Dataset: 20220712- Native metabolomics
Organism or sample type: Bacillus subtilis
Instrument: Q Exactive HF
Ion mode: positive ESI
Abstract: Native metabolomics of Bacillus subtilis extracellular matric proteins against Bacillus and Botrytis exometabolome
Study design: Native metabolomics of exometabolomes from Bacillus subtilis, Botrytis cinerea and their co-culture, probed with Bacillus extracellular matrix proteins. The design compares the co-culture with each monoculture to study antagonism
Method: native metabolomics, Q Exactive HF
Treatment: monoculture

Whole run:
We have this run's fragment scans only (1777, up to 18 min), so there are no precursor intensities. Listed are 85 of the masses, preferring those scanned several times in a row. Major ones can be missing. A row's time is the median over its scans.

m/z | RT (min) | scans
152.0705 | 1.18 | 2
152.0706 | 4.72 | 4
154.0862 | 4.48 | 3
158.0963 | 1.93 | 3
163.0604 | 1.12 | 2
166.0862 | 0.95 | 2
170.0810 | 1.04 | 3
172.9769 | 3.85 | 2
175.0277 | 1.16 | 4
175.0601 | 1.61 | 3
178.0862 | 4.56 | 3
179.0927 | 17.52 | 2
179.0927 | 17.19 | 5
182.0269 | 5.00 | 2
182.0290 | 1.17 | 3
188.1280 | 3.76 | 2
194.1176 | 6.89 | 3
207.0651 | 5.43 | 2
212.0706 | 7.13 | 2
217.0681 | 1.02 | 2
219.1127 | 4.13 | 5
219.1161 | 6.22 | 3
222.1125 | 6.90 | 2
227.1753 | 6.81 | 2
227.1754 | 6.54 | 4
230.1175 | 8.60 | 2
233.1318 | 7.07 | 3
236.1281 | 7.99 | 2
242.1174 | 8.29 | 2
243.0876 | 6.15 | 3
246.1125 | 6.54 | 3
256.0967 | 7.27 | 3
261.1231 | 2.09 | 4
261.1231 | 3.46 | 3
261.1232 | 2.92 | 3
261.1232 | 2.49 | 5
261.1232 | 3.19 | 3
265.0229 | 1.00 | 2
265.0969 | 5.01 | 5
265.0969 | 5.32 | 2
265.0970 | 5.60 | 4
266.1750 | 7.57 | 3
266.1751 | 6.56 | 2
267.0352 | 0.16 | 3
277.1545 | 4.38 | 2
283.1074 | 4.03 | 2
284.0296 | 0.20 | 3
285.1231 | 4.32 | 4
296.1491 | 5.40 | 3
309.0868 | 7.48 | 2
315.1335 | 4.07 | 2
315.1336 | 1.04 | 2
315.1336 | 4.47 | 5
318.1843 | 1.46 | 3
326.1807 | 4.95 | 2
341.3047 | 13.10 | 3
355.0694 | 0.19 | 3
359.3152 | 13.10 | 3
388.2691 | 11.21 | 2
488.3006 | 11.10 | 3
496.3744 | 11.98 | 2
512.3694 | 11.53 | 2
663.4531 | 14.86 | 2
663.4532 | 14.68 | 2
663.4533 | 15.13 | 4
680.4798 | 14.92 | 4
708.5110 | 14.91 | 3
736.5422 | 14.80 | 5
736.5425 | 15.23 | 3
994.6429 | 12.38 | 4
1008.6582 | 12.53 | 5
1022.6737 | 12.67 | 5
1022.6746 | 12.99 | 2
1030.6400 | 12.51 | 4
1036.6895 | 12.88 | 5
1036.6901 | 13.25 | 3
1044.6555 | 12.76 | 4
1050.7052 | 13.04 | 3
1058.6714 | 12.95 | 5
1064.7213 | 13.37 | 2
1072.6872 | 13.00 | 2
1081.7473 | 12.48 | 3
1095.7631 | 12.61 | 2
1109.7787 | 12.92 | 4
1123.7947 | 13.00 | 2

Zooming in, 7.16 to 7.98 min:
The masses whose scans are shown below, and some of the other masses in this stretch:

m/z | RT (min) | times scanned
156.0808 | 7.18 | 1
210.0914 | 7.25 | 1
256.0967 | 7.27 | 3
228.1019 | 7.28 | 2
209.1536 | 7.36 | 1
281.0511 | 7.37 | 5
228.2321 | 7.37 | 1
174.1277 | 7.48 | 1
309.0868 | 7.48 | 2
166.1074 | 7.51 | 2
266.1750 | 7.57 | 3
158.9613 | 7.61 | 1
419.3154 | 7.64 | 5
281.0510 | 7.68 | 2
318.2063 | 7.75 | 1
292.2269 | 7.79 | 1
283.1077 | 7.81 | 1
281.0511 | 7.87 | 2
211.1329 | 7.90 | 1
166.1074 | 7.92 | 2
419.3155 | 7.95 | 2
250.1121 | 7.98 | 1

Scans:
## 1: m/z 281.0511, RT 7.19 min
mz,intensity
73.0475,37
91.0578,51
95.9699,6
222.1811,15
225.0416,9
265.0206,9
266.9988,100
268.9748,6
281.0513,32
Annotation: Likely siloxane background ion. Estimated probability 0.95.

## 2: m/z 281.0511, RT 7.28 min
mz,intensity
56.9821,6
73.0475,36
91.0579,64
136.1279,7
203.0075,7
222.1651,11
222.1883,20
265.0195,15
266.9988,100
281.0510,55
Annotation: Likely siloxane background ion. Estimated probability 0.95.

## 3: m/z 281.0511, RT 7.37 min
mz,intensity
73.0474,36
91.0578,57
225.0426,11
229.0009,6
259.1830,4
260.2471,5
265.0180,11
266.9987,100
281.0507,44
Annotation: Likely siloxane background ion. Estimated probability 0.95.

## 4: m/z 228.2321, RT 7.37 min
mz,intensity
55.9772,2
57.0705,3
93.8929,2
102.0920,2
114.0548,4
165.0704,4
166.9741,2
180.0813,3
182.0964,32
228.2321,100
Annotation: Ion formula probably C14H30NO+.

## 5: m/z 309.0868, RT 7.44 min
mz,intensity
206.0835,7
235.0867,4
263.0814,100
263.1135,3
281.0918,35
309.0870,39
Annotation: Likely Flazin, O=C(O)c1cc2c([nH]c3ccccc32)c(-c2ccc(CO)o2)n1 (C17H12N2O4, [M+H]+). Estimated probability 0.76.
Candidates for C17H12N2O4 [M+H]+, with the chance of each:
- Flazin, O=C(O)c1cc2c([nH]c3ccccc32)c(-c2ccc(CO)o2)n1 (0.76)
- not listed (0.24)
Assigned peaks:
- 309.0870 precursor
- 281.0918 C16H13N2O3+ (CO lost)
- 263.0814 C16H11N2O2+ (CH2O2 lost)
- 235.0867 C15H11N2O+ (C2H2O3 lost)

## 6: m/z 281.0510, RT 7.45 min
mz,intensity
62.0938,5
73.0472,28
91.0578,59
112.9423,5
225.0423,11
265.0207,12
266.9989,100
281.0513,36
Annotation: Likely siloxane background ion. Estimated probability 0.95.

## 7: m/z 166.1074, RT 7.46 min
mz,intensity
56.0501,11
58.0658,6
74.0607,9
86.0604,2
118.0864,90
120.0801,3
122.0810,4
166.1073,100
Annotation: [M+H]+ of C6H15NO4; best candidate, uncertain: 2-hydroxy-N,N-bis(2-hydroxyethyl)ethanamine oxide, [O-][N+](CCO)(CCO)CCO. Estimated probability 0.63. Likely class: Organonitrogen compounds.
Candidates for C6H15NO4 [M+H]+, with the chance of each:
- 2-hydroxy-N,N-bis(2-hydroxyethyl)ethanamine oxide, [O-][N+](CCO)(CCO)CCO (0.63)
- not listed (0.37)
Assigned peaks:
- 166.1073 precursor
- 122.0810 C4H12NO3+ (C2H4O lost)
- 118.0864 C5H12NO2+ (CH4O2 lost)
- 74.0607 C3H8NO+ (C3H8O3 lost)
- 58.0658 C3H8N+ (C3H8O4 lost)
- 56.0501 C3H6N+

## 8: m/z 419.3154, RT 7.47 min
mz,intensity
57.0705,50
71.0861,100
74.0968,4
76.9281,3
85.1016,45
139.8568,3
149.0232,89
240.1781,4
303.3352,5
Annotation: Fragments with one fitting formula: 149.0232 C8H5O3+, 85.1016 C6H13+, 71.0861 C5H11+. No confident formula. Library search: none.

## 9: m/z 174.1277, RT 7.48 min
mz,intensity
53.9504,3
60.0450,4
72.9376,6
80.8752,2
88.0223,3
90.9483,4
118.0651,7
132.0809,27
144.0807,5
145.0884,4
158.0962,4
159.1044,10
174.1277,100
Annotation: [M+H]+ of C12H15N; probably 2,2,4-Trimethyl-1,2-dihydroquinoline, CC1=CC(C)(C)Nc2ccccc21 or a near isomer. Estimated probability 0.72.
Candidates for C12H15N [M+H]+, with the chance of each:
- 2,2,4-Trimethyl-1,2-dihydroquinoline, CC1=CC(C)(C)Nc2ccccc21 (0.40)
- not listed (0.60)
Assigned peaks:
- 174.1277 precursor
- 159.1044 C11H13N+•
- 158.0962 C11H12N+ (CH4 lost)
- 145.0884 C10H11N+•
- 144.0807 C10H10N+ (C2H6 lost)
- 132.0809 C9H10N+ (C3H6 lost)
- 118.0651 C8H8N+ (C4H8 lost)

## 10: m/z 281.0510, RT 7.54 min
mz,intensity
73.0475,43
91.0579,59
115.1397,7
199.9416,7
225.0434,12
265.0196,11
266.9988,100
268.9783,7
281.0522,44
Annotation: Likely siloxane background ion. Estimated probability 0.95.

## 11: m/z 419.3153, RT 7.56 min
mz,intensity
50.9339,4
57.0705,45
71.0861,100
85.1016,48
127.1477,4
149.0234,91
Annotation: Formula candidates: C26H43O4+, score 0.86. Top candidate: [M+H]+ of C26H42O4. If C26H43O4+: fragment formulas: 149.0234 C8H5O3+, 85.1016 C6H13+, 71.0861 C5H11+, 57.0705 C4H9+. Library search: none.

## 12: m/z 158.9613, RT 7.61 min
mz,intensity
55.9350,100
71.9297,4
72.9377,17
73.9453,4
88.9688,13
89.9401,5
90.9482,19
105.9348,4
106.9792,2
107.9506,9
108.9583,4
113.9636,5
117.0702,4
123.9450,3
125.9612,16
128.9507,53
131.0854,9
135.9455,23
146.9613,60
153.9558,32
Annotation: Likely salt cluster ion. Estimated probability 0.80.

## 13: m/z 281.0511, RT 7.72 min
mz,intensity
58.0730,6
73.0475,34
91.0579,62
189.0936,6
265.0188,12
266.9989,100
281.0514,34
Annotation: Likely siloxane background ion. Estimated probability 0.95.

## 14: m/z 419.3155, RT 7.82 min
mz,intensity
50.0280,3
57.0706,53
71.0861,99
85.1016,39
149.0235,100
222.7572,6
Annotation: Fragments with one fitting formula: 85.1016 C6H13+, 71.0861 C5H11+. No confident formula. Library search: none.

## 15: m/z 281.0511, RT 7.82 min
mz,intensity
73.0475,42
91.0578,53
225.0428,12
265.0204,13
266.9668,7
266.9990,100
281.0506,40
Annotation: Likely siloxane background ion. Estimated probability 0.95.

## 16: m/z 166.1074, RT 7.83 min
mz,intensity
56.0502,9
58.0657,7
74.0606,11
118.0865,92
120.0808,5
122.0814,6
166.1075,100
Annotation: [M+H]+ of C6H15NO4; best candidate, uncertain: 2-hydroxy-N,N-bis(2-hydroxyethyl)ethanamine oxide, [O-][N+](CCO)(CCO)CCO. Estimated probability 0.63.
Candidates for C6H15NO4 [M+H]+, with the chance of each:
- 2-hydroxy-N,N-bis(2-hydroxyethyl)ethanamine oxide, [O-][N+](CCO)(CCO)CCO (0.63)
- not listed (0.37)
Assigned peaks:
- 166.1075 precursor
- 122.0814 C4H12NO3+ (C2H4O lost)
- 118.0865 C5H12NO2+ (CH4O2 lost)
- 74.0606 C3H8NO+ (C3H8O3 lost)
- 58.0657 C3H8N+ (C3H8O4 lost)
- 56.0502 C3H6N+

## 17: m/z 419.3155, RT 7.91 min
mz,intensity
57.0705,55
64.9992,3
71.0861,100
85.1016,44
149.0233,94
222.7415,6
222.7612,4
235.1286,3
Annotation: Fragments with one fitting formula: 85.1016 C6H13+, 71.0861 C5H11+. No confident formula. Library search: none.

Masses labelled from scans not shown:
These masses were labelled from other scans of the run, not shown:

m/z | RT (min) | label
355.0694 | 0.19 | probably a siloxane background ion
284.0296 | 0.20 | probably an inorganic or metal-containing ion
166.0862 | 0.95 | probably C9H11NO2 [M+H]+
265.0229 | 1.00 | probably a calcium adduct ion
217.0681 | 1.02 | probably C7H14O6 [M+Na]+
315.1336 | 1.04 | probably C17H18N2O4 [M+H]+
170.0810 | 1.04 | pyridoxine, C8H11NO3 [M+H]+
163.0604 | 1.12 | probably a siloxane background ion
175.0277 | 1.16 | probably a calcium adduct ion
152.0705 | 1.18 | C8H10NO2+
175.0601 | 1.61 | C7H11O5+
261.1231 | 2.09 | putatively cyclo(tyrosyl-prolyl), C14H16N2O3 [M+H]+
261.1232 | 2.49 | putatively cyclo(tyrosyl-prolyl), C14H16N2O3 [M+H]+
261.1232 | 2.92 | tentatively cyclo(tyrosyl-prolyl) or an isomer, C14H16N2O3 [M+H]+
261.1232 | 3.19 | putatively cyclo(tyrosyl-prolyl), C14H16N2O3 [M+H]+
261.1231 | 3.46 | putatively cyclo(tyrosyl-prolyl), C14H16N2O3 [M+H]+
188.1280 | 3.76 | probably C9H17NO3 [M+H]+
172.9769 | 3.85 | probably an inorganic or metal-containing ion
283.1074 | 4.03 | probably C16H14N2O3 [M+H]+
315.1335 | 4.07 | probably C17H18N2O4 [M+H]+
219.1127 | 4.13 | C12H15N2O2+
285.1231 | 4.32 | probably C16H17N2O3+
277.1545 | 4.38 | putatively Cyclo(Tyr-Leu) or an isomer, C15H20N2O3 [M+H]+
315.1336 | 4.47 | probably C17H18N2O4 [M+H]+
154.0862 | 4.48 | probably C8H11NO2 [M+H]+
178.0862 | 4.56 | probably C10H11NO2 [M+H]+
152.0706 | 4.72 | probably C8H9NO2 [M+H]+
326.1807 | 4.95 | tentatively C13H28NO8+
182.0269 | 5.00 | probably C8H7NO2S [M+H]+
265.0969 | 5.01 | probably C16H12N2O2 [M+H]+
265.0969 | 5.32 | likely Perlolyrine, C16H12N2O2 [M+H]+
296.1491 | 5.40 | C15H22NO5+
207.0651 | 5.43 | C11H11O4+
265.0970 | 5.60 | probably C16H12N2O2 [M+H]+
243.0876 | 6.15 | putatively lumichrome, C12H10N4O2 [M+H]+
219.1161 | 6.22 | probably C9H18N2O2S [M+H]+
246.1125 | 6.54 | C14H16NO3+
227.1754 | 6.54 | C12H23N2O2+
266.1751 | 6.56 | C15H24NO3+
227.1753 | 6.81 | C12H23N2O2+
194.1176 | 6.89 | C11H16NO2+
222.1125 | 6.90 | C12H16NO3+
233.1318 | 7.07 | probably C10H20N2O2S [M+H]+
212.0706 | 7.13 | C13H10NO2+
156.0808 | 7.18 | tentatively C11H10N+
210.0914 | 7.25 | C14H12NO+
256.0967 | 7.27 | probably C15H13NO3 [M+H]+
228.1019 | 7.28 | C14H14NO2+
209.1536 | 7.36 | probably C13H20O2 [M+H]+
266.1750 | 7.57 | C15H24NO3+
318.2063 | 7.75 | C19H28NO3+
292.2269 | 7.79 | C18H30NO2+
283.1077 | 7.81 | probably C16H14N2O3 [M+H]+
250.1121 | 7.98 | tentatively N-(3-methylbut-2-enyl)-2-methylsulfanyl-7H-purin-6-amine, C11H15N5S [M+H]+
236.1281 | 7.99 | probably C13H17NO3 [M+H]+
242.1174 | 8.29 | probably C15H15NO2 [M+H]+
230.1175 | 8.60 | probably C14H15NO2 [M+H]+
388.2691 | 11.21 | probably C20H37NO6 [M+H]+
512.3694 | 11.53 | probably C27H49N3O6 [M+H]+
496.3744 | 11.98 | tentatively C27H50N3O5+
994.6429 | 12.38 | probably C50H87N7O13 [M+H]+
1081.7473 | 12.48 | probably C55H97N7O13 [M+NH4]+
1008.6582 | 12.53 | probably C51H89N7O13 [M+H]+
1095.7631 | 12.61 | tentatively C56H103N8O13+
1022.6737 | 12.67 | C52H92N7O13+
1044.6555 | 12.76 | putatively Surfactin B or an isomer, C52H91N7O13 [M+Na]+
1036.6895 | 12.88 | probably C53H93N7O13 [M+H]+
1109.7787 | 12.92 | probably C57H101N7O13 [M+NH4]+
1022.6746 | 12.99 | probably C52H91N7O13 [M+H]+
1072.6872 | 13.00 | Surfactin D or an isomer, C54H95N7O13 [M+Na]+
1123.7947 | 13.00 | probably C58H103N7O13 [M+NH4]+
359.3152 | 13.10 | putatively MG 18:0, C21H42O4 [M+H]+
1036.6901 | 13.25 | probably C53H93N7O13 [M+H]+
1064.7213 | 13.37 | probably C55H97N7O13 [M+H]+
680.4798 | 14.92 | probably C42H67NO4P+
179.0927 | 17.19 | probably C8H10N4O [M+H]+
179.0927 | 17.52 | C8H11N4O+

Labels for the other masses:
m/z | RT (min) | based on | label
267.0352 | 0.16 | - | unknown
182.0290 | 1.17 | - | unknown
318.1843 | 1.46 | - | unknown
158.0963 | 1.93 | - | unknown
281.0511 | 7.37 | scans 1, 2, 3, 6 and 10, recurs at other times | probably a siloxane background ion (perhaps background, or a peak's tail)
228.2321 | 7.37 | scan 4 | tentatively C14H30NO+
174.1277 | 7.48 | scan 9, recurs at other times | likely 2,2,4-Trimethyl-1,2-dihydroquinoline or an isomer, C12H15N [M+H]+, usually a lab contaminant (perhaps background, or a peak's tail)
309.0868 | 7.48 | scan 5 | likely Flazin, C17H12N2O4 [M+H]+
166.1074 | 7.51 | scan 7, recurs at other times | tentatively 2-hydroxy-N,N-bis(2-hydroxyethyl)ethanamine oxide, C6H15NO4 [M+H]+, usually a lab contaminant (perhaps background, or a peak's tail)
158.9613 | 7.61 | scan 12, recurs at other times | probably a salt cluster ion (perhaps background, or a peak's tail)
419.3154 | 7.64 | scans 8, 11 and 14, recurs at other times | unknown (perhaps background, or a peak's tail)
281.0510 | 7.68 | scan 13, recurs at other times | probably a siloxane background ion (perhaps background, or a peak's tail)
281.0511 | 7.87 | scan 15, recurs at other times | probably a siloxane background ion (perhaps background, or a peak's tail)
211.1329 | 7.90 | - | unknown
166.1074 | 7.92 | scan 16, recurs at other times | tentatively 2-hydroxy-N,N-bis(2-hydroxyethyl)ethanamine oxide, C6H15NO4 [M+H]+, usually a lab contaminant (perhaps background, or a peak's tail)
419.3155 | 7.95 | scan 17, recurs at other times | unknown (perhaps background, or a peak's tail)
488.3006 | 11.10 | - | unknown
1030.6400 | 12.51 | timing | probably [M+Na]+ of the molecule that gives 1008.6582 (C51H89N7O13)
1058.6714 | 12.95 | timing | probably [M+Na]+ of the molecule that gives 1036.6895 (C53H93N7O13)
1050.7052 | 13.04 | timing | probably [M+H]+ of the molecule that gives 1072.6872 (Surfactin D or an isomer)
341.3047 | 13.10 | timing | probably [M+H-H2O]+ of the molecule that gives 359.3152 (putatively MG 18:0)
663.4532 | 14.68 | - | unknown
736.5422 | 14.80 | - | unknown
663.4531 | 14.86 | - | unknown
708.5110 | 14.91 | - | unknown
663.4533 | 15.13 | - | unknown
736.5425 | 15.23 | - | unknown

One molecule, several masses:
- At 12.53 min, 2 masses probably come from one molecule, C51H89N7O13: 1008.6582 [M+H]+ and 1030.6400 [M+Na]+.
- At 12.88 min, 2 masses probably come from one molecule, C53H93N7O13: 1036.6895 [M+H]+ and 1058.6714 [M+Na]+.
- At 13.00 min, 2 masses probably come from one molecule, Surfactin D or an isomer (C54H95N7O13): 1072.6872 [M+Na]+ and 1050.7052 [M+H]+.
- At 13.10 min, 2 masses probably come from one molecule, putatively MG 18:0 (C21H42O4): 359.3152 [M+H]+ and 341.3047 [M+H-H2O]+.